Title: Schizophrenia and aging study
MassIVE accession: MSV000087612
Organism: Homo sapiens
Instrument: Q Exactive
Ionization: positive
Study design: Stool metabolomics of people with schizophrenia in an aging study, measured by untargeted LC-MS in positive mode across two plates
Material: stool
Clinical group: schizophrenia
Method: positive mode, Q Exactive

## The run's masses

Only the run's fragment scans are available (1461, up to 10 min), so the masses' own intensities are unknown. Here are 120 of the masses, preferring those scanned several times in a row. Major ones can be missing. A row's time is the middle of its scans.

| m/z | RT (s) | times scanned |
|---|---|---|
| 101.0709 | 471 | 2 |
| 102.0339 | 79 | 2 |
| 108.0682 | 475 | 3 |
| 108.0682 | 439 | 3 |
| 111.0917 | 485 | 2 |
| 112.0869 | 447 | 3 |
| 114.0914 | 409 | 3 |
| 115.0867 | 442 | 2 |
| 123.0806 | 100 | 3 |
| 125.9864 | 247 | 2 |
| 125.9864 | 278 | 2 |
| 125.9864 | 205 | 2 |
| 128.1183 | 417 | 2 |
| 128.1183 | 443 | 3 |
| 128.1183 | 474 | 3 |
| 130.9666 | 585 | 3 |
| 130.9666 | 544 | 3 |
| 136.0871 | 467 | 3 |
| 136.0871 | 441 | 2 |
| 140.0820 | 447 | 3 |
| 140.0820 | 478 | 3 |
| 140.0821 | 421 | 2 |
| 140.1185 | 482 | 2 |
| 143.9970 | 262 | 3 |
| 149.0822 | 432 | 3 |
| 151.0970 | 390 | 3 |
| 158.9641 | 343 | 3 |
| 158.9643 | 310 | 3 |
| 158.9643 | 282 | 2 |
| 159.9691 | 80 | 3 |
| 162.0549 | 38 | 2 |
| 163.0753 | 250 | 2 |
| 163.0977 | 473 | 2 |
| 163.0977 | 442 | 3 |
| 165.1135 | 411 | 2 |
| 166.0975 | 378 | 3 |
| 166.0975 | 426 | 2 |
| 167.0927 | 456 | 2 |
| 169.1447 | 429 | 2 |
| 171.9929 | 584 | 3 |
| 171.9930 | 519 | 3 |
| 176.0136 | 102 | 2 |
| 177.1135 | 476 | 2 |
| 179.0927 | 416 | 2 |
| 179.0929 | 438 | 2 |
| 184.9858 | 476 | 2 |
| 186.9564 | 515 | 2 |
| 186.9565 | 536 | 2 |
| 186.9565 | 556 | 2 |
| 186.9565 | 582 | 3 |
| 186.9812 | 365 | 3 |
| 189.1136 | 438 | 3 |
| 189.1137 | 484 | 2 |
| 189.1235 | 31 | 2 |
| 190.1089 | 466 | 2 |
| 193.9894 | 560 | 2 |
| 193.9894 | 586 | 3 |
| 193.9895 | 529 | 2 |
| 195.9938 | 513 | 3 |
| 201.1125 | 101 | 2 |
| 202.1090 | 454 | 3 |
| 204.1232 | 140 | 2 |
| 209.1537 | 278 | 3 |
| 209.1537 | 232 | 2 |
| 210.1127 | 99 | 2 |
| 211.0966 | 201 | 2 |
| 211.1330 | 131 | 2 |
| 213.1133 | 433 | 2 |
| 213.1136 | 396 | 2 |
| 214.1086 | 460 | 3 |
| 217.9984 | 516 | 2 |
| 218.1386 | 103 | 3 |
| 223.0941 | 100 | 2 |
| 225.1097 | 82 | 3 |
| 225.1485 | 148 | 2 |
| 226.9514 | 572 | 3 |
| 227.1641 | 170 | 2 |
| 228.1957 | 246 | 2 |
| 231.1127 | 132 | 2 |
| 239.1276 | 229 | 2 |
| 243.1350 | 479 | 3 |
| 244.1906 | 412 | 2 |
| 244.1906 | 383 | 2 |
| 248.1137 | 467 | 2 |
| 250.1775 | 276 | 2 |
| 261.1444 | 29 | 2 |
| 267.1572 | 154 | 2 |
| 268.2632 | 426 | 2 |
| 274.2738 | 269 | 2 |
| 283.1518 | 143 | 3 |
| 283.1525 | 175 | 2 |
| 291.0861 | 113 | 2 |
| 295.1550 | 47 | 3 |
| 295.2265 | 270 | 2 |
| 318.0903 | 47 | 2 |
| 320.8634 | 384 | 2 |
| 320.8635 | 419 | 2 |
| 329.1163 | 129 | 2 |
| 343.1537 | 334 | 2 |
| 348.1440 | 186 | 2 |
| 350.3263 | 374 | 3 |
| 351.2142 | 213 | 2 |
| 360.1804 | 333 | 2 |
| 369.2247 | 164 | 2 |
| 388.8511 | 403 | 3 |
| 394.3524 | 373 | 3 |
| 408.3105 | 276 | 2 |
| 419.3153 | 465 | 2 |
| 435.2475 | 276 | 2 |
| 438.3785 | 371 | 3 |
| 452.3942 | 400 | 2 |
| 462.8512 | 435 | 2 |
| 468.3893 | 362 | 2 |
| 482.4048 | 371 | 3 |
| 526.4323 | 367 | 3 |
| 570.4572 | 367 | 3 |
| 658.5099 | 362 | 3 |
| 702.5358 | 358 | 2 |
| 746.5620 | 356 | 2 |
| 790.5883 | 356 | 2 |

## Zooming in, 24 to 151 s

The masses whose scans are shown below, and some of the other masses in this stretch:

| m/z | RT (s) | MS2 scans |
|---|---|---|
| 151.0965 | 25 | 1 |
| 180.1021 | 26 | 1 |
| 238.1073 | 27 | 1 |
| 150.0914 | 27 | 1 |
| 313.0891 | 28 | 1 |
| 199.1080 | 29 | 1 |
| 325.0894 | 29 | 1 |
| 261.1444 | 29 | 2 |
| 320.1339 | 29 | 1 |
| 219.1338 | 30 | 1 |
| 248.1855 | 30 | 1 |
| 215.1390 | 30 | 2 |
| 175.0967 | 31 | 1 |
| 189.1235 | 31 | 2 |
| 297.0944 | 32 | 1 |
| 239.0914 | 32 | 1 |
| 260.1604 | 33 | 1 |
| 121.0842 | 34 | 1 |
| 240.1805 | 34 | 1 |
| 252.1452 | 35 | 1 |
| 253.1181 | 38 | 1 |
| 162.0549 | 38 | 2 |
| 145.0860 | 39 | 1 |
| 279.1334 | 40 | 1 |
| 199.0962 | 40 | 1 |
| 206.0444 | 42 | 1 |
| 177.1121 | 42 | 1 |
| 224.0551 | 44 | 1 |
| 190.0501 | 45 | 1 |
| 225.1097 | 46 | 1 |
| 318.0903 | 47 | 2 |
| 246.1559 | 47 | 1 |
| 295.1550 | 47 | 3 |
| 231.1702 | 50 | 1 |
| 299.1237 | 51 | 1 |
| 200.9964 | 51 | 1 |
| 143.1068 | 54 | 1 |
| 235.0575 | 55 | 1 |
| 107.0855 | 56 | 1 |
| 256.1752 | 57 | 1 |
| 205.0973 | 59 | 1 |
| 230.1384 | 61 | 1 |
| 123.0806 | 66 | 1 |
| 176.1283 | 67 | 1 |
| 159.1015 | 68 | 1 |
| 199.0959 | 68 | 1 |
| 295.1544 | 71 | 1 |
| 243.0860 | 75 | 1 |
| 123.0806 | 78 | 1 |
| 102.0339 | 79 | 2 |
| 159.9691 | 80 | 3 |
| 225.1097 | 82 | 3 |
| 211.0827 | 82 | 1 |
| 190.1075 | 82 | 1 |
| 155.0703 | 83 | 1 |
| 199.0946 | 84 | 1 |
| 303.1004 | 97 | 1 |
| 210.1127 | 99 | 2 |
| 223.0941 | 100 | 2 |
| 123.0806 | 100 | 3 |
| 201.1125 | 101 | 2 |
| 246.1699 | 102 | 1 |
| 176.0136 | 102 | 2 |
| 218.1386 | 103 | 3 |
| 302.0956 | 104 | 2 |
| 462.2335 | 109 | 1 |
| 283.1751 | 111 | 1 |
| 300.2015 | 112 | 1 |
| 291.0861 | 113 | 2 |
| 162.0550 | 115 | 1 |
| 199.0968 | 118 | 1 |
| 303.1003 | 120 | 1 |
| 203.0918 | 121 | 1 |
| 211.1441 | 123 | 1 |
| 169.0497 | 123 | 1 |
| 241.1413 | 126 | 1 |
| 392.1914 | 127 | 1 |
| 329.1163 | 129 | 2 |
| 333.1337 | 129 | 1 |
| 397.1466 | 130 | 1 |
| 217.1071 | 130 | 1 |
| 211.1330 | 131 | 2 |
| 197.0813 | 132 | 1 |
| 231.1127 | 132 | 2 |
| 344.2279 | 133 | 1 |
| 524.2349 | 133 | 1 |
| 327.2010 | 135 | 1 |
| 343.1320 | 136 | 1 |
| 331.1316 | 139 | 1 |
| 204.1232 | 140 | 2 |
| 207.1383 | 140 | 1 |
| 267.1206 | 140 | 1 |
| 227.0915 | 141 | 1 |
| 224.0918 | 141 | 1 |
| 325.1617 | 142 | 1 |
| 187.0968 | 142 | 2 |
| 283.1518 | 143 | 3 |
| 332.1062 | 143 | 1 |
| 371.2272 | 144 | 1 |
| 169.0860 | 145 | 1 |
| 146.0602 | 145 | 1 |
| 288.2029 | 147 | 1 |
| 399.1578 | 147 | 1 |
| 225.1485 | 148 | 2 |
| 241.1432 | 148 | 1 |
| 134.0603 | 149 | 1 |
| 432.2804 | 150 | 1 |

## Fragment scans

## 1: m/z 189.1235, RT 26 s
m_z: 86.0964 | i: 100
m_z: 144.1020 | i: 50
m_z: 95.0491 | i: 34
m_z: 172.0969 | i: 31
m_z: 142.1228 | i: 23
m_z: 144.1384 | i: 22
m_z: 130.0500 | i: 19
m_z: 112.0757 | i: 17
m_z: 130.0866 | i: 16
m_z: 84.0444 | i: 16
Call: Ion C8H17N2O3+, likely [M+H]+ of C8H16N2O3; structure open. (p = 0.90).
Peak assignments: 172.0969 C8H14NO3+ (loss of NH3) | 144.1020 C7H14NO2+ (loss of CH3NO) | 130.0866 C6H12NO2+ (loss of C2H5NO) | 130.0500 C5H8NO3+ (loss of C3H9N) | 112.0757 C6H10NO+ (loss of C2H7NO2) | 95.0491 C6H7O+ | 86.0964 C5H12N+ | 84.0444 C4H6NO+

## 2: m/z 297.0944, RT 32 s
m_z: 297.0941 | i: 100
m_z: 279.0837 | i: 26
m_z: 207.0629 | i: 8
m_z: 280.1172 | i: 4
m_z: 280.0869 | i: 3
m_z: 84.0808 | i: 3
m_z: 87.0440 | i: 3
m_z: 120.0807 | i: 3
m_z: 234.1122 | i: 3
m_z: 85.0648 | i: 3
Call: Precursor loses H2O to 279.0837. Small ions: 120.0807 C8H10N+, 87.0440 C4H7O2+, 85.0648 C5H9O+, 84.0808 C5H10N+. Formula: undetermined. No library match.

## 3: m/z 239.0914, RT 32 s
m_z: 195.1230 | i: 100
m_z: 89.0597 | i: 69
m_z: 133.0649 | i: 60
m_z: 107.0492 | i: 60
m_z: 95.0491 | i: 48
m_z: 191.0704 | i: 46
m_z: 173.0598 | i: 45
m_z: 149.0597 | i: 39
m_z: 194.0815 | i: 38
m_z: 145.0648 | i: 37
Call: Precursor loses C5H8O4 to 107.0492. Small ions: 107.0492 C7H7O+, 95.0491 C6H7O+, 89.0597 C4H9O2+. Formula: undetermined. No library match.

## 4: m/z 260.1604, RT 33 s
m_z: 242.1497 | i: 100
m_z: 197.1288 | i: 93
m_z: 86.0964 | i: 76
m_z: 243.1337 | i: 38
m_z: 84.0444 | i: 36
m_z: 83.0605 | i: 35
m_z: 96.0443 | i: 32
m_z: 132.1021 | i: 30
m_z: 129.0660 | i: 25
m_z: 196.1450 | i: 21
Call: Ion C11H22N3O4+, likely [M+H]+ of C11H21N3O4; structure open. (p = 0.95).
Peak assignments: 243.1337 C11H19N2O4+ (loss of NH3) | 242.1497 C11H20N3O3+ (loss of H2O) | 197.1288 C10H17N2O2+ (loss of CH5NO2) | 196.1450 C10H18N3O+ (loss of CH2O2 + H2O) | 132.1021 C6H14NO2+ | 129.0660 C5H9N2O2+ | 96.0443 C5H6NO+ | 86.0964 C5H12N+ | 84.0444 C4H6NO+ | 83.0605 C4H7N2+
Candidates for C11H21N3O4 [M+H]+, with the chance of each: 0.10 Gln-Ile, CCC(C)C(NC(=O)C(N)CCC(N)=O)C(=O)O | 0.06 Gln-Leu, CC(C)CC(NC(=O)C(N)CCC(N)=O)C(=O)O | 0.84 none of these

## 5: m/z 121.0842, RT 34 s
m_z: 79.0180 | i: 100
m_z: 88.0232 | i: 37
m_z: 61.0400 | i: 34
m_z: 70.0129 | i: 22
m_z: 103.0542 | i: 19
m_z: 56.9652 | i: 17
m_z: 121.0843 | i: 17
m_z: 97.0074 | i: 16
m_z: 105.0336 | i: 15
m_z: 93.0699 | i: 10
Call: Ion formula probably C8H10N+. The selected precursor is its M+1 isotope peak.

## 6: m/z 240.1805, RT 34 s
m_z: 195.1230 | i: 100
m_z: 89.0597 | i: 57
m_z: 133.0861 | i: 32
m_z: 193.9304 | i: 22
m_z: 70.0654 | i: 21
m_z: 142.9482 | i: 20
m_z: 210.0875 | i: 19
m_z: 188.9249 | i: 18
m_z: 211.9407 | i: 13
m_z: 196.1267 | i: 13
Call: Ion formula C10H26NO5+; adduct and structure open. (p = 0.93). Likely class: Organooxygen compounds.
Peak assignments: 195.1230 C8H19O5+ (loss of C2H7N) | 89.0597 C4H9O2+

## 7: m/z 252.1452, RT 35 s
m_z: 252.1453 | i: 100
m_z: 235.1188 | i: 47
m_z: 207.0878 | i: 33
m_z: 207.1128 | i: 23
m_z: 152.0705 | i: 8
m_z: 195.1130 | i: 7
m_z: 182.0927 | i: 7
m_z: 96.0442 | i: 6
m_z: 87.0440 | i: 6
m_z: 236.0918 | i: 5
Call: Ion C11H18N5O2+, likely [M+NH4]+ of C11H14N4O2; structure open. (p = 0.74).
Peak assignments: 252.1453 C11H18N5O2+ precursor | 235.1188 C11H15N4O2+ (loss of NH3) | 207.0878 C9H11N4O2+ (loss of C2H7N) | 195.1130 C10H15N2O2+ (loss of CH3N3) | 182.0927 C8H12N3O2+ (loss of C3H6N2) | 152.0705 C8H10NO2+ | 96.0442 C5H6NO+ | 87.0440 C4H7O2+

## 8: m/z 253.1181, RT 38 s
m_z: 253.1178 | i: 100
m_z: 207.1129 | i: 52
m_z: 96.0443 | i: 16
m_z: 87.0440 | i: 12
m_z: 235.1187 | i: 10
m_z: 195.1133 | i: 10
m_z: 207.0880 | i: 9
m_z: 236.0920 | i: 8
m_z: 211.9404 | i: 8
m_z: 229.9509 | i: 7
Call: Ion formula C12H17N2O4+; adduct and structure open. (p = 0.97). Likely class: Carboxylic acids and derivatives.
Peak assignments: 253.1178 C12H17N2O4+ precursor | 236.0920 C12H14NO4+ (loss of NH3) | 207.1129 C11H15N2O2+ (loss of CH2O2) | 195.1133 C10H15N2O2+ (loss of C2H2O2) | 96.0443 C5H6NO+ | 87.0440 C4H7O2+

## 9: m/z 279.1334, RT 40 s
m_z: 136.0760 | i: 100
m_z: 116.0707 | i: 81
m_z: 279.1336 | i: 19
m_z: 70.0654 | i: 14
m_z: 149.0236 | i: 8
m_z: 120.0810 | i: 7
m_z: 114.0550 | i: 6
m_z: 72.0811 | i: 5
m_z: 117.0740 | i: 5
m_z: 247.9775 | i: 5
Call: [M+H]+ of tyrosyl-proline (C14H18N2O4); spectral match. NC(Cc1ccc(O)cc1)C(=O)N1CCCC1C(=O)O. Class: Organic acids and derivatives > Carboxylic acids and derivatives.
Peak assignments: 279.1336 C14H19N2O4+ precursor | 149.0236 C8H5O3+ | 136.0760 C8H10NO+ tyrosine immonium | 120.0810 C8H10N+ phenylalanine immonium | 116.0707 C5H10NO2+ from *N1CCCC1C(=O)O | 114.0550 C5H8NO2+ from *N1CCCC1C(=O)O | 72.0811 C4H10N+ | 70.0654 C4H8N+ pyrrolinium (proline/pyrrolidine immonium)

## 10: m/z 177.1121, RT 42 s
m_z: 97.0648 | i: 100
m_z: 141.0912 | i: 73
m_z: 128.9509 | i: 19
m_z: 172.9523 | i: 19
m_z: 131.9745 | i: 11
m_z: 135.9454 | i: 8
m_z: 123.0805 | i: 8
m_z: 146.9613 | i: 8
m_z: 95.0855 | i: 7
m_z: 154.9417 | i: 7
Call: Ion C8H17O4+, likely [M+H]+ of C8H16O4; structure open. (p = 0.93).
Peak assignments: 141.0912 C8H13O2+ (loss of 2 H2O) | 123.0805 C8H11O+ (loss of 3 H2O) | 97.0648 C6H9O+ | 95.0855 C7H11+
Candidates for C8H16O4 [M+H]+, with the chance of each: 0.18 CC(O)C1(O)CCC(O)OC1C (in silico) | 0.04 2,3-Dihydropyrenophorolic acid, CC(O)CCC(O)CCC(=O)O | 0.78 none of these

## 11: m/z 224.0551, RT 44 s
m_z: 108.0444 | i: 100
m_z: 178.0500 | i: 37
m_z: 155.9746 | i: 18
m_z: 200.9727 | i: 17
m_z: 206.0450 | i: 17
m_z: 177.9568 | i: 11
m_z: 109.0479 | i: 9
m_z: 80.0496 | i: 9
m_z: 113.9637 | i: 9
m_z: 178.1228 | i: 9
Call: Ion formula C10H10NO5+; adduct and structure open. (p = 0.98).
Peak assignments: 206.0450 C10H8NO4+ (loss of H2O) | 178.0500 C9H8NO3+ (loss of CH2O2) | 108.0444 C6H6NO+ | 80.0496 C5H6N+
Candidates for C10H9NO5 [M+H]+, with the chance of each: 0.10 O=Cc1ccc2n1C(CC(=O)O)C(=O)OC2 (in silico) | 0.03 O=C1C=CC(=NC(CC(=O)O)C(=O)O)C=C1 (in silico) | 0.87 none of these

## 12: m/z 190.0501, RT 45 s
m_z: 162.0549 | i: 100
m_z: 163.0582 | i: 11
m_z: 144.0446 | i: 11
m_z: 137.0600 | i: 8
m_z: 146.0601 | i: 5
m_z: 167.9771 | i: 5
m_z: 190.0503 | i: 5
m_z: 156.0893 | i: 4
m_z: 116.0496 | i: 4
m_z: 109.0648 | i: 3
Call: Ion C10H8NO3+, likely [M+H]+ of C10H7NO3; structure open. This scan alone may not settle the call. (p = 0.93).
Peak assignments: 190.0503 C10H8NO3+ precursor | 162.0549 C9H8NO2+ (loss of CO) | 146.0601 C9H8NO+ (loss of CO2) | 144.0446 C9H6NO+ (loss of CH2O2)

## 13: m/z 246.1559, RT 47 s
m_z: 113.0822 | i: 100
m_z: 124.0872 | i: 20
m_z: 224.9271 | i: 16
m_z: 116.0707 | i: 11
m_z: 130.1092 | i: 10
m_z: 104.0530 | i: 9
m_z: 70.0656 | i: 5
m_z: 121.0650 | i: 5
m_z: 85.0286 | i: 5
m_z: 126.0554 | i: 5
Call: Small ions: 124.0872 C6H10N3+, 121.0650 C8H9O+, 113.0822 C4H9N4+. Tentative formulas, best first: C9H20N5O3+, score 0.29. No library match.

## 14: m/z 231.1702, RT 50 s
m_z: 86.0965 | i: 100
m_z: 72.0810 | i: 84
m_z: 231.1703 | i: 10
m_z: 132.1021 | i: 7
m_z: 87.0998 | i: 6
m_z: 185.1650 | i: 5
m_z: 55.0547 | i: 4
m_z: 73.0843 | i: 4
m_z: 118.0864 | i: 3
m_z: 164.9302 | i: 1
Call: [M+H]+ of ValylIsoleucine (C11H22N2O3); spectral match. NC(C(=O)NC(C(=O)O)C(C)CC)C(C)C The isomer Leucylvaline (CC(C)CC(N)C(=O)NC(C(=O)O)C(C)C) fits about as well.
Peak assignments: 231.1703 C11H23N2O3+ precursor | 185.1650 C10H21N2O+ (loss of CH2O2) | 132.1021 C6H14NO2+ (loss of C5H9NO) | 86.0965 C5H12N+ | 72.0810 C4H10N+ | 55.0547 C4H7+

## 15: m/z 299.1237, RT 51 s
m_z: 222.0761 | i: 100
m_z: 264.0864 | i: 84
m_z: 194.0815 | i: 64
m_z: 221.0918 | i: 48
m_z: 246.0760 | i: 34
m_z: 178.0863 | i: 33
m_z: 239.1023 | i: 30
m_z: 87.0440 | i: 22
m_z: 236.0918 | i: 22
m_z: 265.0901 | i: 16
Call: Ion formula C13H19N2O6+; adduct and structure open. (p = 0.94).
Peak assignments: 264.0864 C13H14NO5+ (loss of H2O + NH3) | 246.0760 C13H12NO4+ (loss of 2 H2O + NH3) | 239.1023 C11H15N2O4+ (loss of C2H4O2) | 236.0918 C12H14NO4+ (loss of CH5NO2) | 222.0761 C11H12NO4+ (loss of C2H7NO2) | 221.0918 C11H13N2O3+ (loss of C2H6O3) | 194.0815 C10H12NO3+ | 178.0863 C10H12NO2+ | 87.0440 C4H7O2+

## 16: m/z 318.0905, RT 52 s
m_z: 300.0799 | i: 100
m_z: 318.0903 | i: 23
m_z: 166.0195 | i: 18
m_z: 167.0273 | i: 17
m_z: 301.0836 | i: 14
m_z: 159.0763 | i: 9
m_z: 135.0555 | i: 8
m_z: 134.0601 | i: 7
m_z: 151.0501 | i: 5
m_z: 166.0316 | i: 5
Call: Ion C15H16N3O3S+, likely [M+H]+ of C15H15N3O3S; structure open. (p = 0.85). Likely class: Benzimidazoles.
Peak assignments: 318.0903 C15H16N3O3S+ precursor | 300.0799 C15H14N3O2S+ (loss of H2O) | 167.0273 C7H7N2OS+ | 166.0316 C8H8NOS+ | 166.0195 C7H6N2OS+• | 159.0763 C6H11N2O3+ | 151.0501 C7H7N2O2+ | 135.0555 C7H7N2O+ | 134.0601 C8H8NO+
Candidates for C15H15N3O3S [M+H]+, with the chance of each: 0.10 Cc1c(CSc2nc3ccc(O)cc3[nH]2)[nH]cc(CO)c1=O (in silico) | 0.90 none of these

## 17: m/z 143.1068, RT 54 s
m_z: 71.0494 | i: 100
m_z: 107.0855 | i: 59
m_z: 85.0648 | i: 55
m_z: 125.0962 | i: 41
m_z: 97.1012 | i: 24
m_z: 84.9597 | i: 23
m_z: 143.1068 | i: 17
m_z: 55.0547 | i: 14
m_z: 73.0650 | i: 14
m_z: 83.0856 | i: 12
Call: Ion C8H15O2+, likely [M+H]+ of C8H14O2; structure open. (p = 0.89).
Peak assignments: 143.1068 C8H15O2+ precursor | 125.0962 C8H13O+ (loss of H2O) | 107.0855 C8H11+ (loss of 2 H2O) | 97.1012 C7H13+ (loss of CH2O2) | 85.0648 C5H9O+ (loss of C3H6O) | 83.0856 C6H11+ (loss of C2H4O2) | 73.0650 C4H9O+ (loss of C4H6O) | 71.0494 C4H7O+ (loss of C4H8O) | 55.0547 C4H7+ (loss of C4H8O2)

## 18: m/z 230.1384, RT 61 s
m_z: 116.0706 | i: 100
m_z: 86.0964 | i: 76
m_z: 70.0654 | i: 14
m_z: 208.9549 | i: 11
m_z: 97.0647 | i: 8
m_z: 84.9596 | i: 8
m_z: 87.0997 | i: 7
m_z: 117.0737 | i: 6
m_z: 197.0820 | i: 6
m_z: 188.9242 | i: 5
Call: Ion formula C11H20NO4+; adduct and structure open. (p = 1.00). Likely class: Carboxylic acids and derivatives.
Peak assignments: 116.0706 C5H10NO2+ | 97.0647 C6H9O+ | 86.0964 C5H12N+ | 70.0654 C4H8N+

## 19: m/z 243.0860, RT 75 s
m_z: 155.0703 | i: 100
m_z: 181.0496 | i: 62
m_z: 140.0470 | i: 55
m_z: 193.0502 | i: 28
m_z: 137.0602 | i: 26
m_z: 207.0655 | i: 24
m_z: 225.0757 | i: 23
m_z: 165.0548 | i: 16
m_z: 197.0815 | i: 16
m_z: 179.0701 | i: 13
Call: Level 4: C11H14O6 | [M+H]+.
Peak assignments: 225.0757 C11H13O5+ (loss of H2O) | 207.0655 C11H11O4+ (loss of 2 H2O) | 197.0815 C10H13O4+ (loss of CH2O2) | 193.0502 C10H9O4+ | 181.0496 C9H9O4+ (loss of C2H6O2) | 179.0701 C10H11O3+ (loss of CH2O2 + H2O) | 165.0548 C9H9O3+ (loss of C2H6O3) | 155.0703 C8H11O3+ (loss of C3H4O3) | 140.0470 C7H8O3+• | 137.0602 C8H9O2+

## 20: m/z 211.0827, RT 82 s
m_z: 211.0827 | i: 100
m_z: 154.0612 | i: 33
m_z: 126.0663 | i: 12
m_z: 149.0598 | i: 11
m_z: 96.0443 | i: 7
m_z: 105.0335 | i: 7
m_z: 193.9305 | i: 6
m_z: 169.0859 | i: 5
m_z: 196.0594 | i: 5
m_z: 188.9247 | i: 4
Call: Ion C8H11N4O3+, likely [M+H]+ of C8H10N4O3; structure open. (p = 0.98).
Peak assignments: 211.0827 C8H11N4O3+ precursor | 196.0594 C7H8N4O3+• | 154.0612 C6H8N3O2+ (loss of C2H3NO) | 126.0663 C5H8N3O+ (loss of C3H3NO2) | 96.0443 C5H6NO+
Candidates for C8H10N4O3 [M+H]+, with the chance of each: 0.42 1,3,7-trimethyluric acid, Cn1c(=O)c2c(nc(O)n2C)n(C)c1=O | 0.12 1,7,9-trimethyl-3H-purine-2,6,8-trione, Cn1c(=O)[nH]c2c(c1=O)n(C)c(=O)n2C | 0.10 1,3,9-trimethyluric acid, Cn1c(=O)c2[nH]c(=O)n(C)c2n(C)c1=O | 0.36 none of these

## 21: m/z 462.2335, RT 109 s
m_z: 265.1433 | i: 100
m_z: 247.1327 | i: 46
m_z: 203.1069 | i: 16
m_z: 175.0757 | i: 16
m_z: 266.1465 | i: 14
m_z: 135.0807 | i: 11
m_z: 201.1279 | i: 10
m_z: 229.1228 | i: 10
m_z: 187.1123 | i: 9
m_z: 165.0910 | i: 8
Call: Ion C21H36NO10+, likely [M+NH4]+ of C21H32O10; structure open. (p = 0.98). Likely class: Prenol lipids.
Peak assignments: 265.1433 C15H21O4+ | 247.1327 C15H19O3+ | 229.1228 C15H17O2+ | 203.1069 C13H15O2+ | 201.1279 C14H17O+ | 187.1123 C13H15O+ | 175.0757 C11H11O2+ | 165.0910 C10H13O2+ | 135.0807 C9H11O+
Candidates for C21H32O10 [M+NH4]+, with the chance of each: 0.27 dihydrophaseic acid 4-O-glucoside, CC(C=CC1(O)C2(C)COC1(C)CC(OC1OC(CO)C(O)C(O)C1O)C2)=CC(=O)O | 0.05 CC1C2(OC3OC(CO)C(O)C(O)C3O)CC34CC(=O)OC3(CC(O)C4C)C1(C)CO2 | 0.68 none of these

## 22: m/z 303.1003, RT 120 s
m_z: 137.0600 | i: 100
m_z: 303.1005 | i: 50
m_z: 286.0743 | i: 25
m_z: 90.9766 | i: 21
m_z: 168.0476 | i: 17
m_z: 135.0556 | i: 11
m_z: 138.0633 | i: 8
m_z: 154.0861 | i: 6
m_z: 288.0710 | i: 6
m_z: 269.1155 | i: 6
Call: The ion is best explained as C12H19N2O5S+.
Peak assignments: 303.1005 C12H19N2O5S+ precursor | 286.0743 C12H16NO5S+ (loss of NH3) | 168.0476 C8H10NOS+ | 154.0861 C8H12NO2+ | 137.0600 C8H9O2+ | 135.0556 C7H7N2O+

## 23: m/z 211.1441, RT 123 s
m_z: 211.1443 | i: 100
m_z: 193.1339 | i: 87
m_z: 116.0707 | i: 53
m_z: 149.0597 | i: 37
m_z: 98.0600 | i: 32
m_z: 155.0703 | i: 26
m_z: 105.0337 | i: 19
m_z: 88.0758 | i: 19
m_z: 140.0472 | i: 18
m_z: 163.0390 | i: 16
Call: Ion formula C11H19N2O2+; adduct and structure open. (p = 0.98).
Peak assignments: 211.1443 C11H19N2O2+ precursor | 193.1339 C11H17N2O+ (loss of H2O) | 116.0707 C5H10NO2+ (loss of C6H9N) | 105.0337 C7H5O+ | 98.0600 C5H8NO+ | 88.0758 C4H10NO+

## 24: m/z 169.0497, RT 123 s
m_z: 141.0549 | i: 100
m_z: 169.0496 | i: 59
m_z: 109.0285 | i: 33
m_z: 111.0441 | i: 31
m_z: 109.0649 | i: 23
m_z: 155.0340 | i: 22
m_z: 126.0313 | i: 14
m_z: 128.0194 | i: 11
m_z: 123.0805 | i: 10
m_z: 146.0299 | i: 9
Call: Ion formula C8H9O4+; adduct and structure open. (p = 1.00).
Peak assignments: 169.0496 C8H9O4+ precursor | 155.0340 C7H7O4+ (loss of CH2) | 141.0549 C7H9O3+ (loss of CO) | 126.0313 C6H6O3+• | 111.0441 C6H7O2+ (loss of C2H2O2) | 109.0285 C6H5O2+ (loss of C2H4O2)

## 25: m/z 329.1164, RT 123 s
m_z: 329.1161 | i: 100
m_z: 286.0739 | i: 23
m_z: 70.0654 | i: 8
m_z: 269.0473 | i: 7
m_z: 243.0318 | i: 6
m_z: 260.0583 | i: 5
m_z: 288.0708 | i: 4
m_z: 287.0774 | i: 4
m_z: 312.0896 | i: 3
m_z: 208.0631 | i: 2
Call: Ion C17H18ClN4O+, likely [M+H]+ of C17H17ClN4O; structure open. (p = 0.97). Likely class: Benzodiazepines.
Peak assignments: 329.1161 C17H18ClN4O+ precursor | 312.0896 C17H15ClN3O+ (loss of NH3) | 286.0739 C15H13ClN3O+ (loss of C2H5N) | 269.0473 C15H10ClN2O+ (loss of C2H8N2) | 260.0583 C13H11ClN3O+ (loss of C4H7N) | 243.0318 C13H8ClN2O+ (loss of C4H10N2) | 208.0631 C10H11ClN3+ | 70.0654 C4H8N+

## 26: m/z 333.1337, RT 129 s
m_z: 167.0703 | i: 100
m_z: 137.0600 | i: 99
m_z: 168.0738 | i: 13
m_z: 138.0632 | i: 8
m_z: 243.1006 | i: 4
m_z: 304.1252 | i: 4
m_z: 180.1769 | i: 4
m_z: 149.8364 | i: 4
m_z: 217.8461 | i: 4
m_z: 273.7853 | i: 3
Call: Ion formula C18H21O6+; adduct and structure open. (p = 1.00).
Peak assignments: 167.0703 C9H11O3+ | 137.0600 C8H9O2+

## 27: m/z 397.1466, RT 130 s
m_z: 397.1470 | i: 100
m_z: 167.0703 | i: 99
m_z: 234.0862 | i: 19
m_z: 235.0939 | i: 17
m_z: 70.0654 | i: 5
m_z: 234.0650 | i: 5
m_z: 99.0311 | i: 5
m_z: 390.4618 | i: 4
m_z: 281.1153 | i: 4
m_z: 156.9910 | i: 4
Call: Ion C17H26NaO9+, likely [M+Na]+ of C17H26O9; structure open. (p = 0.94).
Peak assignments: 397.1470 C17H26NaO9+ precursor | 235.0939 C11H16NaO4+ | 234.0862 C11H15NaO4+• | 167.0703 C9H11O3+
Candidates for C17H26O9 [M+Na]+, with the chance of each: 0.41 Dihydrosyringin, COc1cc(CCCO)cc(OC)c1OC1OC(CO)C(O)C(O)C1O | 0.59 none of these

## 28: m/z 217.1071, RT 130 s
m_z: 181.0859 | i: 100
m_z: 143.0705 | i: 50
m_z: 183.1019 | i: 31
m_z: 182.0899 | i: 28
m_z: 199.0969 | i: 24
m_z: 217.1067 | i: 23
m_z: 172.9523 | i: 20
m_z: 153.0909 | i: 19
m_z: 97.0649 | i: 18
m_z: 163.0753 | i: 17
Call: Ion formula C10H17O5+; adduct and structure open. (p = 0.98).
Peak assignments: 217.1067 C10H17O5+ precursor | 199.0969 C10H15O4+ (loss of H2O) | 181.0859 C10H13O3+ (loss of 2 H2O) | 163.0753 C10H11O2+ (loss of 3 H2O) | 153.0909 C9H13O2+ (loss of CH2O2 + H2O) | 143.0705 C7H11O3+ (loss of C3H6O2) | 97.0649 C6H9O+

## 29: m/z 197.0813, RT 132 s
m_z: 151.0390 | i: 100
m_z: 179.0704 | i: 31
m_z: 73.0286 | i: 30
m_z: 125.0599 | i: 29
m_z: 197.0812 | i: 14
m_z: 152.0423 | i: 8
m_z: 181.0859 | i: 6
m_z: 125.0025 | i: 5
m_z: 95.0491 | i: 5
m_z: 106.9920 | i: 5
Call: Ion C10H13O4+, likely [M+H]+ of C10H12O4; structure open. (p = 0.99). Likely class: Organooxygen compounds.
Peak assignments: 197.0812 C10H13O4+ precursor | 179.0704 C10H11O3+ (loss of H2O) | 151.0390 C8H7O3+ (loss of C2H6O) | 125.0599 C7H9O2+ (loss of C3H4O2) | 95.0491 C6H7O+ | 73.0286 C3H5O2+
Candidates for C10H12O4 [M+H]+, with the chance of each: 0.12 beta-Hydroxypropiovanillone, COc1cc(C(=O)CCO)ccc1O | 0.88 none of these

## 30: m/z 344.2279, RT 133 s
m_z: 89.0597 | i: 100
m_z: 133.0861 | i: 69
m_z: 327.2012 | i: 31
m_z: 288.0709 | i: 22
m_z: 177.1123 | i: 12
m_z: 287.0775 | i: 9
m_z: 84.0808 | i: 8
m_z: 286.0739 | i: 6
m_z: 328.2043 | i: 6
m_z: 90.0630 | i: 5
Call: C14H30O8, seen as [M+NH4]+; assigned to heptaethylene glycol, OCCOCCOCCOCCOCCOCCOCCO. (p = 0.94). Likely class: Organooxygen compounds.
Peak assignments: 327.2012 C14H31O8+ (loss of NH3) | 177.1123 C8H17O4+ from *CCOCCOCCOCCO | 133.0861 C6H13O3+ from *CCOCCOCCO | 89.0597 C4H9O2+ from *CCOCCO
Candidates for C14H30O8 [M+NH4]+, with the chance of each: 0.94 heptaethylene glycol, OCCOCCOCCOCCOCCOCCOCCO | 0.06 none of these

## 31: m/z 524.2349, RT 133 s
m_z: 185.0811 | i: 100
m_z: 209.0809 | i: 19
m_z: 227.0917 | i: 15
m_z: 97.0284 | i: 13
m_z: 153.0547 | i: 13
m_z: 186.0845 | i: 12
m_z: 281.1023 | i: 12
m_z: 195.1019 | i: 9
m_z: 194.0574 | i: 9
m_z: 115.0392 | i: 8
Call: Ion C22H38NO13+, likely [M+NH4]+ of C22H34O13; structure open. (p = 0.95).
Peak assignments: 281.1023 C14H17O6+ | 227.0917 C11H15O5+ | 209.0809 C11H13O4+ | 195.1019 C11H15O3+ | 185.0811 C9H13O4+ | 153.0547 C8H9O3+ | 115.0392 C5H7O3+ | 97.0284 C5H5O2+

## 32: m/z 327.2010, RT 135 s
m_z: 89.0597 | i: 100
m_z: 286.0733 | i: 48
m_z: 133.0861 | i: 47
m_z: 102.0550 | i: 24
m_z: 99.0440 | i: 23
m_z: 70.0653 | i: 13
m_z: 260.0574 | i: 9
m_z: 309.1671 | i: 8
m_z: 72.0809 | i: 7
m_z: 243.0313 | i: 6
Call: Appears at about the same time as scan 30, and the two masses fit one molecule, C14H30O8, as [M+NH4]+ there and [M+H]+ here. Going by this scan only: Small ions: 133.0861 C6H13O3+, 102.0550 C4H8NO2+, 99.0440 C5H7O2+, 89.0597 C4H9O2+, 72.0809 C4H10N+, 70.0653 C4H8N+. Formula: undetermined. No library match.

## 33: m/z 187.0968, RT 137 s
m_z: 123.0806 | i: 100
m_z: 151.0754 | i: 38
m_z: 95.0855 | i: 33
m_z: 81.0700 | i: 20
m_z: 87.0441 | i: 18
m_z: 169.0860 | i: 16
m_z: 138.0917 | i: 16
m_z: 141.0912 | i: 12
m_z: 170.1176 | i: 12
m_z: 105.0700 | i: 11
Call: Ion C9H15O4+, likely [M+H]+ of C9H14O4; structure open. (p = 0.80).
Peak assignments: 169.0860 C9H13O3+ (loss of H2O) | 151.0754 C9H11O2+ (loss of 2 H2O) | 141.0912 C8H13O2+ (loss of CH2O2) | 123.0806 C8H11O+ (loss of CH2O2 + H2O) | 105.0700 C8H9+ | 95.0855 C7H11+ (loss of C2H4O4) | 87.0441 C4H7O2+ | 81.0700 C6H9+

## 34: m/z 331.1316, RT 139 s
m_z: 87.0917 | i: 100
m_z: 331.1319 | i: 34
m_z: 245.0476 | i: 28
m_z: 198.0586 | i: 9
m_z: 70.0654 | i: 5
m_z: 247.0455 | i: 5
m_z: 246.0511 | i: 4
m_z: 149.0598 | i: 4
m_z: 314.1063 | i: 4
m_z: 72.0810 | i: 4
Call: Tentative formulas, best first: C14H23N2O5S+, score 0.89. If right, neutral C14H22N2O5S, [M+H]+. Under C14H23N2O5S+: fragment formulas: 245.0476 C10H13O5S+, 198.0586 C9H12NO2S+, 149.0598 C9H9O2+, 87.0917 C4H11N2+, 70.0654 C4H8N+. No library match.

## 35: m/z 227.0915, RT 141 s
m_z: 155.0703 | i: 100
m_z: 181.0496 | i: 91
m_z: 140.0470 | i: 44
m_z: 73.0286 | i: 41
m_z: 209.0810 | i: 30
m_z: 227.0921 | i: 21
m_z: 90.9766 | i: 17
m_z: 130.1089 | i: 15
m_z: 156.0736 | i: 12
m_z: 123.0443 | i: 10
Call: Ion C11H15O5+, likely [M+H]+ of C11H14O5; structure open. (p = 0.99). Likely class: Organooxygen compounds.
Peak assignments: 227.0921 C11H15O5+ precursor | 209.0810 C11H13O4+ (loss of H2O) | 181.0496 C9H9O4+ (loss of C2H6O) | 155.0703 C8H11O3+ (loss of C3H4O2) | 140.0470 C7H8O3+• | 123.0443 C7H7O2+ | 73.0286 C3H5O2+
Candidates for C11H14O5 [M+H]+, with the chance of each: 0.44 COc1cc(C(=O)CCO)cc(OC)c1O | 0.03 COc1cc(C(=O)CCO)cc(CO)c1O | 0.53 none of these

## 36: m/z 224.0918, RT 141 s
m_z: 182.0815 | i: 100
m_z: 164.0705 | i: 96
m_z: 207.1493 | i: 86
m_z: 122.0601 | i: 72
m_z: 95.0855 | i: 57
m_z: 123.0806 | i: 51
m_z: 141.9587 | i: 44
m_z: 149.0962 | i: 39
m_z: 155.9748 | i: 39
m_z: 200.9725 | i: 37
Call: Ion C11H14NO4+, likely [M+H]+ of C11H13NO4; structure open. (p = 0.92).
Peak assignments: 182.0815 C9H12NO3+ (loss of C2H2O) | 164.0705 C9H10NO2+ (loss of C2H4O2) | 149.0962 C10H13O+ (loss of CHNO3) | 123.0806 C8H11O+ | 122.0601 C7H8NO+ | 95.0855 C7H11+

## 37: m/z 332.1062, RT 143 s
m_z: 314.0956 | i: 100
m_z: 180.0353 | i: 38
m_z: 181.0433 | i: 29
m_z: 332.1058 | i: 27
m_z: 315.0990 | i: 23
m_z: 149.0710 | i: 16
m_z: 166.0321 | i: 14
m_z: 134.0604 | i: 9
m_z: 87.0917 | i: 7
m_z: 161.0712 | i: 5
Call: Ion C16H18N3O3S+, likely [M+H]+ of C16H17N3O3S; structure open. (p = 0.99). Likely class: Benzimidazoles.
Peak assignments: 332.1058 C16H18N3O3S+ precursor | 314.0956 C16H16N3O2S+ (loss of H2O) | 181.0433 C8H9N2OS+ | 180.0353 C8H8N2OS+• | 166.0321 C8H8NOS+ | 161.0712 C9H9N2O+ | 149.0710 C8H9N2O+ | 134.0604 C8H8NO+ | 87.0917 C4H11N2+
Candidates for C16H17N3O3S [M+H]+, with the chance of each: 0.16 COc1ccc2nc(SCc3[nH]cc(C)c(=O)c3CO)[nH]c2c1 (in silico) | 0.05 COc1ccc2nc(S(=O)Cc3[nH]cc(C)c(=O)c3C)[nH]c2c1 | 0.79 none of these

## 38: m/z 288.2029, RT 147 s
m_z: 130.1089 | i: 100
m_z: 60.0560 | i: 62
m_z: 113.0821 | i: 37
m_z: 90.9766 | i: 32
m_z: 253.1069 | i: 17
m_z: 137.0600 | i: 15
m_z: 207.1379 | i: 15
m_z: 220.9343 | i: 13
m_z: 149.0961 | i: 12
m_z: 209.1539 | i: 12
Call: Tentative formulas, best first: C12H26N5O3+, score 0.80. If right, neutral C12H25N5O3, [M+H]+. Under C12H26N5O3+: assigned product ions: 137.0600 C8H9O2+, 113.0821 C4H9N4+. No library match.

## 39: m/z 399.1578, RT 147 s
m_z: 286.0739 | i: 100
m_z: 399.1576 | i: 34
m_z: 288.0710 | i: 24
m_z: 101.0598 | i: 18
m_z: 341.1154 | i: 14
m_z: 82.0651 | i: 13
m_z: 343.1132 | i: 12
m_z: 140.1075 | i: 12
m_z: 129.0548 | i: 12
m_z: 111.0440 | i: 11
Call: Tentative formulas, best first: C21H24ClN4O2+, score 0.63. If right, neutral C21H23ClN4O2, [M+H]+. Under C21H24ClN4O2+: fragment formulas: 341.1154 C18H18ClN4O+, 286.0739 C15H13ClN3O+, 140.1075 C8H14NO+, 101.0598 C5H9O2+, 82.0651 C5H8N+. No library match.

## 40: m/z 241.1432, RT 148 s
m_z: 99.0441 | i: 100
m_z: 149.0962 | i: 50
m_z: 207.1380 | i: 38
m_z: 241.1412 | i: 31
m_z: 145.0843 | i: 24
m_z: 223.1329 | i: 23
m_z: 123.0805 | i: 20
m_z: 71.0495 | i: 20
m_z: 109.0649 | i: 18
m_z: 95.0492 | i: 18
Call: Ion C13H21O4+, likely [M+H]+ of C13H20O4; structure open. (p = 0.81).
Peak assignments: 241.1412 C13H21O4+ precursor | 223.1329 C13H19O3+ (loss of H2O) | 149.0962 C10H13O+ (loss of C3H8O3) | 123.0805 C8H11O+ | 109.0649 C7H9O+ | 99.0441 C5H7O2+ | 95.0492 C6H7O+ | 71.0495 C4H7O+

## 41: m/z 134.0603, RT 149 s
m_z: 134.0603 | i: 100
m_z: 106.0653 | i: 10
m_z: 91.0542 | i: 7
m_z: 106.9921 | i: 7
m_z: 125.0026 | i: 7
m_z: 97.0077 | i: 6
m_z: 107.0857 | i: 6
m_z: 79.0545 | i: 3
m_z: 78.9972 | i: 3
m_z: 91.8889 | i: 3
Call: Ion formula C8H8NO+; adduct and structure open.

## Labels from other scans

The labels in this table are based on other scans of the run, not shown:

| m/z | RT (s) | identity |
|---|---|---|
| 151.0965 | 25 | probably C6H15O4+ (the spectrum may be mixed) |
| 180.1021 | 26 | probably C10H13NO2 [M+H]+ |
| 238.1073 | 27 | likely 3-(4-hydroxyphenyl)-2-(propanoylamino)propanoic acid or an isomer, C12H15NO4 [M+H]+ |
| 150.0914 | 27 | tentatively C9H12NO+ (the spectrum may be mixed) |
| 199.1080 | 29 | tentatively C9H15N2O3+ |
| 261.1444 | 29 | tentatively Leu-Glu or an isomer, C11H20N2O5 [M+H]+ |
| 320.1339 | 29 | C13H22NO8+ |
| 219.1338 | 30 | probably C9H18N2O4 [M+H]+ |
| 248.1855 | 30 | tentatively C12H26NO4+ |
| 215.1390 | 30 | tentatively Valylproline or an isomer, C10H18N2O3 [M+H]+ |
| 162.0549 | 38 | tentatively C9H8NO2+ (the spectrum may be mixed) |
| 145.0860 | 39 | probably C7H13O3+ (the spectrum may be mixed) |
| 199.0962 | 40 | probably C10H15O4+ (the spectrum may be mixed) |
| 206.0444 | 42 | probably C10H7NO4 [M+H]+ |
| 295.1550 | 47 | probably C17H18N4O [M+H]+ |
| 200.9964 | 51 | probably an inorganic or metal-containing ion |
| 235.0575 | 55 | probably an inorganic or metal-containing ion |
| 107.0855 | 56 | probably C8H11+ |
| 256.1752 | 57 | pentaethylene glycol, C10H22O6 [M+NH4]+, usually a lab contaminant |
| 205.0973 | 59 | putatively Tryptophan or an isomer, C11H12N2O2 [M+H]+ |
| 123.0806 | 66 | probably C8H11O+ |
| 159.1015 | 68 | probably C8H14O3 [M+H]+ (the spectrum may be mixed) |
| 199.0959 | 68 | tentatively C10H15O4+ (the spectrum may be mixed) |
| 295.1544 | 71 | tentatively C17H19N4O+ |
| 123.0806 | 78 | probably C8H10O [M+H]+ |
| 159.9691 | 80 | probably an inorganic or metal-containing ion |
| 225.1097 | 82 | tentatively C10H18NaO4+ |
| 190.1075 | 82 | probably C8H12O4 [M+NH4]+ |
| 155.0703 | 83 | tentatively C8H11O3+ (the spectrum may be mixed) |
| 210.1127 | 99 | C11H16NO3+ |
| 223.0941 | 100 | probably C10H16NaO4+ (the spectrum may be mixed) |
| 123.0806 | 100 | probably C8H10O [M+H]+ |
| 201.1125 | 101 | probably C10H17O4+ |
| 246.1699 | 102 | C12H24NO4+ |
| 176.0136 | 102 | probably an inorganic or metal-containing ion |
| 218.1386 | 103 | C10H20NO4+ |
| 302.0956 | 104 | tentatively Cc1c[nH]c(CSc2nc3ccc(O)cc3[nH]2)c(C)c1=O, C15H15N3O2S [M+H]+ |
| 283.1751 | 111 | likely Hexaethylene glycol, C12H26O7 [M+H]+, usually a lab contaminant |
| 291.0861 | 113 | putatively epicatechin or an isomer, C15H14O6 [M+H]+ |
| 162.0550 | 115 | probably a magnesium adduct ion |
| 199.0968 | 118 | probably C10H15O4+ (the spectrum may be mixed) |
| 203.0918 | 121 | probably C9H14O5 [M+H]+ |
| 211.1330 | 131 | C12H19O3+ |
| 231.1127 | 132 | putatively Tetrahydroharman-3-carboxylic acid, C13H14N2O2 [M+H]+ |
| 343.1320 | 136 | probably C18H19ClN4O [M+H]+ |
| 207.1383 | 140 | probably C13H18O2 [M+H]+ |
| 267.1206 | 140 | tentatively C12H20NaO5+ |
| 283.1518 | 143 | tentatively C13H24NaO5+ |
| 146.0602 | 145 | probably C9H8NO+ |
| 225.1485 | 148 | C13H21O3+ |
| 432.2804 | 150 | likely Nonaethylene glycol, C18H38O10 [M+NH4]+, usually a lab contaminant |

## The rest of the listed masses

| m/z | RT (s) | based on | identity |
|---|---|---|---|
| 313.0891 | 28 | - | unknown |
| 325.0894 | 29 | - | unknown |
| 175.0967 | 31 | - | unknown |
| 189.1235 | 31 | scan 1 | probably C8H16N2O3 [M+H]+ |
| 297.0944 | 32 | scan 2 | unknown |
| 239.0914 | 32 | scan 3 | unknown |
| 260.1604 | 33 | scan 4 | probably C11H21N3O4 [M+H]+ |
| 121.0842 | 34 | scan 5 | perhaps an isotope peak of C8H10N+ |
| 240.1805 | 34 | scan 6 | C10H26NO5+ |
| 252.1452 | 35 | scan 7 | probably C11H14N4O2 [M+NH4]+ |
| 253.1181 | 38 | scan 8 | C12H17N2O4+ |
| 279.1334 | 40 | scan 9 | putatively tyrosyl-proline, C14H18N2O4 [M+H]+ |
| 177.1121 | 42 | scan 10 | probably C8H16O4 [M+H]+ |
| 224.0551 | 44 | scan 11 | C10H10NO5+ |
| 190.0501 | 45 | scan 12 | probably C10H7NO3 [M+H]+ |
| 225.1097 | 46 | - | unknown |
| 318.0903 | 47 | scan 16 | probably C15H15N3O3S [M+H]+ |
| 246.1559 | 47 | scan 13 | unknown |
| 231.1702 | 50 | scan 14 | putatively ValylIsoleucine or an isomer, C11H22N2O3 [M+H]+ |
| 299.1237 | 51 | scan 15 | C13H19N2O6+ |
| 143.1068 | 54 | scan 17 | probably C8H14O2 [M+H]+ |
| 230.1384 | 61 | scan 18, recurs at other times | C11H20NO4+ (perhaps background, or a peak's tail) |
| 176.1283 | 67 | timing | probably [M+NH4]+ of the molecule that gives 159.1015 (C8H14O3) |
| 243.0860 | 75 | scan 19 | probably C11H14O6 [M+H]+ |
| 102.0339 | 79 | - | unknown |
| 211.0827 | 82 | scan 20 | probably C8H10N4O3 [M+H]+ |
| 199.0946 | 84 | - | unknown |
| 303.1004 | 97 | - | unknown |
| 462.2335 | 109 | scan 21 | probably C21H32O10 [M+NH4]+ |
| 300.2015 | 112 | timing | probably [M+NH4]+ of the molecule that gives 283.1751 (likely Hexaethylene glycol), usually a lab contaminant |
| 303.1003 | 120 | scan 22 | C12H19N2O5S+ |
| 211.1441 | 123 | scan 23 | C11H19N2O2+ |
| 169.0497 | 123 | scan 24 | C8H9O4+ |
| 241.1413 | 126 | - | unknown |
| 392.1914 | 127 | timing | probably [M+NH4]+ of the molecule that gives 397.1466 (C17H26O9) |
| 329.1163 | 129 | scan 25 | probably C17H17ClN4O [M+H]+ |
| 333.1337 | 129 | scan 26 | C18H21O6+ |
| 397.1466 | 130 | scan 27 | probably C17H26O9 [M+Na]+ |
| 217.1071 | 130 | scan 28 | C10H17O5+ |
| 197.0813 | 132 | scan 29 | probably C10H12O4 [M+H]+ |
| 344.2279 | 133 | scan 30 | heptaethylene glycol, C14H30O8 [M+NH4]+, usually a lab contaminant |
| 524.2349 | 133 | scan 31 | probably C22H34O13 [M+NH4]+ |
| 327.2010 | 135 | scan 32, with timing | probably [M+H]+ of the molecule that gives 344.2279 (heptaethylene glycol), usually a lab contaminant |
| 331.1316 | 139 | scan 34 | unknown |
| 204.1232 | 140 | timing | probably [M+NH4]+ of the molecule that gives 187.0968 (C9H14O4) |
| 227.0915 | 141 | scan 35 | probably C11H14O5 [M+H]+ |
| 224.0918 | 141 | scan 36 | probably C11H13NO4 [M+H]+ |
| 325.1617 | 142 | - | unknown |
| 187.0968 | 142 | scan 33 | probably C9H14O4 [M+H]+ |
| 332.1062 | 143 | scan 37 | probably C16H17N3O3S [M+H]+ |
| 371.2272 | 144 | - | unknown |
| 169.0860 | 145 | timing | probably [M+H-H2O]+ of the molecule that gives 187.0968 (C9H14O4) |
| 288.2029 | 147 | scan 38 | unknown |
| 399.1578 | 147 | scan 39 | unknown |
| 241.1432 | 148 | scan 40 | probably C13H20O4 [M+H]+ |
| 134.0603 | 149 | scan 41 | probably C8H8NO+ |

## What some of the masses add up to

- At 68 s, 2 masses probably come from one molecule, C8H14O3: 159.1015 [M+H]+ and 176.1283 [M+NH4]+.
- At 111 s, 2 masses probably come from one molecule, likely Hexaethylene glycol (C12H26O7), usually a lab contaminant: 283.1751 [M+H]+ and 300.2015 [M+NH4]+.
- At 130 s, 2 masses probably come from one molecule, C17H26O9: 397.1466 [M+Na]+ and 392.1914 [M+NH4]+.
- At 133 s, 2 masses probably come from one molecule, heptaethylene glycol (C14H30O8), usually a lab contaminant: 344.2279 [M+NH4]+ and 327.2010 [M+H]+.
- At 142 s, 3 masses probably come from one molecule, C9H14O4: 187.0968 [M+H]+, 204.1232 [M+NH4]+ and 169.0860 [M+H-H2O]+.